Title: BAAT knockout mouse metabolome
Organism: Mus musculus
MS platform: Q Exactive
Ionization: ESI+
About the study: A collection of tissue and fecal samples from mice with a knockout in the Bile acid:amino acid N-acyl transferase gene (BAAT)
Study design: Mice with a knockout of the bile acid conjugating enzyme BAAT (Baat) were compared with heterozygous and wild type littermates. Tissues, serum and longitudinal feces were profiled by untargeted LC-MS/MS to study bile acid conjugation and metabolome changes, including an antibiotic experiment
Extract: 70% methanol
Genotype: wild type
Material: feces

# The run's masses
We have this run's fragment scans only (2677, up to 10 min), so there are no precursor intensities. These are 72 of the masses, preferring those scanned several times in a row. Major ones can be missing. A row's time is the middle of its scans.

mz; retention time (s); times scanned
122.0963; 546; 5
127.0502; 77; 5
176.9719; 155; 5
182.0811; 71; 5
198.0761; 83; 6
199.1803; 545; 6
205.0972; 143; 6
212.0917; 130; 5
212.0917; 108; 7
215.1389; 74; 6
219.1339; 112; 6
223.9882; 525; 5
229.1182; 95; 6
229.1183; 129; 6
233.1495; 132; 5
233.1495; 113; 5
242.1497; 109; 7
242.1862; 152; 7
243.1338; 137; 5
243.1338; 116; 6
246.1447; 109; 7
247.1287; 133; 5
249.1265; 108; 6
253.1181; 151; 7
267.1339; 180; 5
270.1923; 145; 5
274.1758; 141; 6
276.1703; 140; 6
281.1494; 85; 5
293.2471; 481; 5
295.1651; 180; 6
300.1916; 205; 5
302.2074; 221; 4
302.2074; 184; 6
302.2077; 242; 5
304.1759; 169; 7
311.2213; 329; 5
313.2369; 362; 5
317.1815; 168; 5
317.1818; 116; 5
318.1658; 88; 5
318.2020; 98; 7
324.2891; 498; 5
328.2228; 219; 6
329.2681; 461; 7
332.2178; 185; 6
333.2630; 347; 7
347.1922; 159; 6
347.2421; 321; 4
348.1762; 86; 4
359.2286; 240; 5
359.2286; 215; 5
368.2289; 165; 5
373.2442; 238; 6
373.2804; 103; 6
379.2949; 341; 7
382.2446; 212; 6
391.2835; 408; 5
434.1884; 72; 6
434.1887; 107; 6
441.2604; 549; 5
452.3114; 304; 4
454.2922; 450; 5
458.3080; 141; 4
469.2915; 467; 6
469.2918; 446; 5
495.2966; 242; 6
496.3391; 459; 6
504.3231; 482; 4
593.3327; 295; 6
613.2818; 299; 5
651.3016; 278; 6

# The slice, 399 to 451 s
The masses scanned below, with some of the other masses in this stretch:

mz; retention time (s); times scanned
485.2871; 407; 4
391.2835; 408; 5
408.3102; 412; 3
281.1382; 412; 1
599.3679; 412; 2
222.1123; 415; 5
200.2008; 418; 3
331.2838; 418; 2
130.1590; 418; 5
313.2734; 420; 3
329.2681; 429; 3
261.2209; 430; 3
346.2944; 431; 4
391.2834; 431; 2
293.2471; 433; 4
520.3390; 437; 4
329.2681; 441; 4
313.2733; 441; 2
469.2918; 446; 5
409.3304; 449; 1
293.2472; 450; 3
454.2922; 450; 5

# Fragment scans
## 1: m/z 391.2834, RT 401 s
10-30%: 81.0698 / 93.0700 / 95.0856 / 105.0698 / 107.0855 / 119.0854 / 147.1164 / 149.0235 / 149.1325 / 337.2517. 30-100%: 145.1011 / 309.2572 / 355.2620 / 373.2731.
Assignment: [M+H]+ of 12-Ketolithocholic acid (C24H38O4); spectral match. CC(CCC(=O)O)C1CCC2C3CCC4CC(O)CCC4(C)C3CC(=O)C12C.
Peak formulas, by exact mass: m/z 81.0698 C6H9+ | m/z 93.0700 C7H9+ | m/z 95.0856 C7H11+ | m/z 105.0698 C8H9+ | m/z 107.0855 C8H11+ | m/z 119.0854 C9H11+ | m/z 145.1011 C11H13+ | m/z 147.1164 C11H15+ | m/z 149.1325 C11H17+ | m/z 309.2572 C23H33+ | m/z 337.2517 C24H33O+ (loss of 3 H2O) | m/z 355.2620 C24H35O2+ (loss of 2 H2O) | m/z 373.2731 C24H37O3+ (loss of H2O)

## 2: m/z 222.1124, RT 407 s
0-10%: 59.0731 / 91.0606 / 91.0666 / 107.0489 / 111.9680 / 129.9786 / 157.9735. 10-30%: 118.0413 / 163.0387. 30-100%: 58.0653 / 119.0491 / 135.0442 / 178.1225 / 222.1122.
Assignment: Composition C12H16NO3+; not identified further.
Peak formulas, by exact mass: m/z 58.0653 C3H8N+ | m/z 107.0489 C7H7O+ | m/z 118.0413 C8H6O+• | m/z 119.0491 C8H7O+ | m/z 135.0442 C8H7O2+ (loss of C4H9NO) | m/z 163.0387 C9H7O3+ (loss of C3H9N) | m/z 178.1225 C11H16NO+ (loss of CO2) | m/z 222.1122 C12H16NO3+ (precursor)

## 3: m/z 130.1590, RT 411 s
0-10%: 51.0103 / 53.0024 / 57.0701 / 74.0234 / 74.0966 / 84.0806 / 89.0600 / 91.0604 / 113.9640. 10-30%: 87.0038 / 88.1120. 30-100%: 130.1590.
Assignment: Composition C8H20N+; not identified further. Class: Organonitrogen compounds. May be an in-source fragment.
Peak formulas, by exact mass: m/z 57.0701 C4H9+ (loss of C4H11N) | m/z 74.0966 C4H12N+ (loss of C4H8) | m/z 88.1120 C5H14N+ (loss of C3H6) | m/z 130.1590 C8H20N+ (precursor)

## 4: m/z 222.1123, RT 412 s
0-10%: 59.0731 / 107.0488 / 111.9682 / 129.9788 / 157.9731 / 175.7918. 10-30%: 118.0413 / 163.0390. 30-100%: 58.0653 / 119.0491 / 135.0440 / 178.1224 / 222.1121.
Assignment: Composition C12H16NO3+; not identified further.
Peak formulas, by exact mass: m/z 58.0653 C3H8N+ | m/z 107.0488 C7H7O+ | m/z 118.0413 C8H6O+• | m/z 119.0491 C8H7O+ | m/z 135.0440 C8H7O2+ (loss of C4H9NO) | m/z 163.0390 C9H7O3+ (loss of C3H9N) | m/z 178.1224 C11H16NO+ (loss of CO2) | m/z 222.1121 C12H16NO3+ (precursor)

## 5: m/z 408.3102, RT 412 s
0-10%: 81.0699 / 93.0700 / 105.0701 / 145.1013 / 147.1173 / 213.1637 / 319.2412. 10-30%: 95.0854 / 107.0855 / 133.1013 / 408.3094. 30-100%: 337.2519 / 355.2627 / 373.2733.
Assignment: Comes out with scan 1, and the two masses fit one molecule, C24H38O4, as [M+H]+ there and [M+NH4]+ here. The ion is then C24H42NO4+.
Ranked candidates for C24H38O4 [M+NH4]+: Apocholic acid, CC(CCC(=O)O)C1CCC2=C3CCC4CC(O)CCC4(C)C3CC(O)C21C 0.37 | 7alpha-hydroxy-3-oxo-5beta-cholan-24-oate, CC(CCC(=O)O)C1CCC2C3C(O)CC4CC(=O)CCC4(C)C3CCC12C 0.07 | something else 0.56
Peak formulas, by exact mass: m/z 81.0699 C6H9+ | m/z 93.0700 C7H9+ | m/z 95.0854 C7H11+ | m/z 105.0701 C8H9+ | m/z 107.0855 C8H11+ | m/z 133.1013 C10H13+ | m/z 145.1013 C11H13+ | m/z 147.1173 C11H15+ | m/z 213.1637 C16H21+ | m/z 319.2412 C24H31+ | m/z 337.2519 C24H33O+ | m/z 355.2627 C24H35O2+ (loss of 2 H2O + NH3) | m/z 373.2733 C24H37O3+ (loss of H2O + NH3) | m/z 408.3094 C24H42NO4+ (precursor)

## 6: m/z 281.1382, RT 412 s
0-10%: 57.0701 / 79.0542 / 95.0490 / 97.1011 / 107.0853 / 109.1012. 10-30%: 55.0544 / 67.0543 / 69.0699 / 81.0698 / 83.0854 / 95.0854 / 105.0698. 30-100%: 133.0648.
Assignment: C15H21O5+; most likely C15H20O5 as [M+H]+. No structure assigned.
Peak formulas, by exact mass: m/z 55.0544 C4H7+ | m/z 57.0701 C4H9+ | m/z 67.0543 C5H7+ | m/z 69.0699 C5H9+ | m/z 79.0542 C6H7+ | m/z 81.0698 C6H9+ | m/z 83.0854 C6H11+ | m/z 95.0490 C6H7O+ | m/z 95.0854 C7H11+ | m/z 97.1011 C7H13+ | m/z 105.0698 C8H9+ | m/z 107.0853 C8H11+ | m/z 109.1012 C8H13+ | m/z 133.0648 C9H9O+

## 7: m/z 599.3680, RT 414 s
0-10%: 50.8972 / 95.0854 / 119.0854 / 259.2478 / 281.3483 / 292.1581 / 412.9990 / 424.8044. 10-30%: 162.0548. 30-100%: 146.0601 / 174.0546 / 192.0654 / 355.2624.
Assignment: C34H51N2O7+; most likely C34H47NO7 as [M+NH4]+. No structure assigned.
Ranked candidates for C34H47NO7 [M+NH4]+: CC(CCC(=O)O)C1CCC2C3C(O)CC4CC(OC(=O)CC5C(=O)Nc6ccccc65)CCC4(C)C3CC(O)C12C (in silico) 0.15 | something else 0.85
Peak formulas, by exact mass: m/z 95.0854 C7H11+ | m/z 119.0854 C9H11+ | m/z 146.0601 C9H8NO+ | m/z 162.0548 C9H8NO2+ | m/z 174.0546 C10H8NO2+ | m/z 192.0654 C10H10NO3+ | m/z 355.2624 C24H35O2+

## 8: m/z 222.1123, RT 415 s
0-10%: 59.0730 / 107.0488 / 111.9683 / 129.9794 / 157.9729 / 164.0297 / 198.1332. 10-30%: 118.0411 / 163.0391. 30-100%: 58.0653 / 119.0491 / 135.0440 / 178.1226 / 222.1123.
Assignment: Composition C12H16NO3+; not identified further.
Peak formulas, by exact mass: m/z 58.0653 C3H8N+ | m/z 107.0488 C7H7O+ | m/z 118.0411 C8H6O+• | m/z 119.0491 C8H7O+ | m/z 135.0440 C8H7O2+ (loss of C4H9NO) | m/z 163.0391 C9H7O3+ (loss of C3H9N) | m/z 178.1226 C11H16NO+ (loss of CO2) | m/z 222.1123 C12H16NO3+ (precursor)

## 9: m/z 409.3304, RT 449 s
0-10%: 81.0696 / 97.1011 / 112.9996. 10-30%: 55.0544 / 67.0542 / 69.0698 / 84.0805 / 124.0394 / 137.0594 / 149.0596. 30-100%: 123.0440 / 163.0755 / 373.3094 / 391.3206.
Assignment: Mass differences fit H2O to 391.3206, 2 H2O to 373.3094. By mass alone: 124.0394 C6H6NO2+, 123.0440 C7H7O2+, 97.1011 C7H13+, 84.0805 C5H10N+, 81.0696 C6H9+, 69.0698 C5H9+, 67.0542 C5H7+, 55.0544 C4H7+. No confident formula. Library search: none.

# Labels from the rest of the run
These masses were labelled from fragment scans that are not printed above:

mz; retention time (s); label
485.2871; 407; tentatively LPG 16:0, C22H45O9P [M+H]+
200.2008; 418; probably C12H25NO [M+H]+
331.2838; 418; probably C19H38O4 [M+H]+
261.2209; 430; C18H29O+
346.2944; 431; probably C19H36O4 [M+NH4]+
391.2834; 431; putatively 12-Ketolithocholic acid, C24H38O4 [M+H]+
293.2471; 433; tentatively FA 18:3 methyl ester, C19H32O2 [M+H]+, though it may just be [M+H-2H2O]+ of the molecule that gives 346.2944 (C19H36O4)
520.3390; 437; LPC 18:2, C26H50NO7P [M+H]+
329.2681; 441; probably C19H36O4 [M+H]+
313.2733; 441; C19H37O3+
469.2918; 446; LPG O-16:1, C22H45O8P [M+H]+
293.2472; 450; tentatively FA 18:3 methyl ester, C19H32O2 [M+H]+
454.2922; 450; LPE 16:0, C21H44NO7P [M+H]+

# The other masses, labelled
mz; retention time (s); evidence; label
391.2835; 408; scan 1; putatively 12-Ketolithocholic acid, C24H38O4 [M+H]+
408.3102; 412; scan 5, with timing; probably [M+NH4]+ of the molecule that gives 391.2835 (putatively 12-Ketolithocholic acid)
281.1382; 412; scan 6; probably C15H20O5 [M+H]+
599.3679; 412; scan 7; probably C34H47NO7 [M+NH4]+
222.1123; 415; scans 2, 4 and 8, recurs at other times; C12H16NO3+ (perhaps background, or a peak's tail)
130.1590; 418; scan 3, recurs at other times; C8H20N+ (perhaps background, or a peak's tail)
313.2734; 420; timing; probably [M+H-H2O]+ of the molecule that gives 331.2838 (C19H38O4)
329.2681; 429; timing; probably [M+H]+ of the molecule that gives 346.2944 (C19H36O4)
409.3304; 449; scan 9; unassigned

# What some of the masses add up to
- At 408 s, 2 masses probably come from one molecule, putatively 12-Ketolithocholic acid (C24H38O4): 391.2835 [M+H]+ and 408.3102 [M+NH4]+.
- At 418 s, 2 masses probably come from one molecule, C19H38O4: 331.2838 [M+H]+ and 313.2734 [M+H-H2O]+.
- At 431 s, 2 masses probably come from one molecule, C19H36O4: 346.2944 [M+NH4]+ and 329.2681 [M+H]+.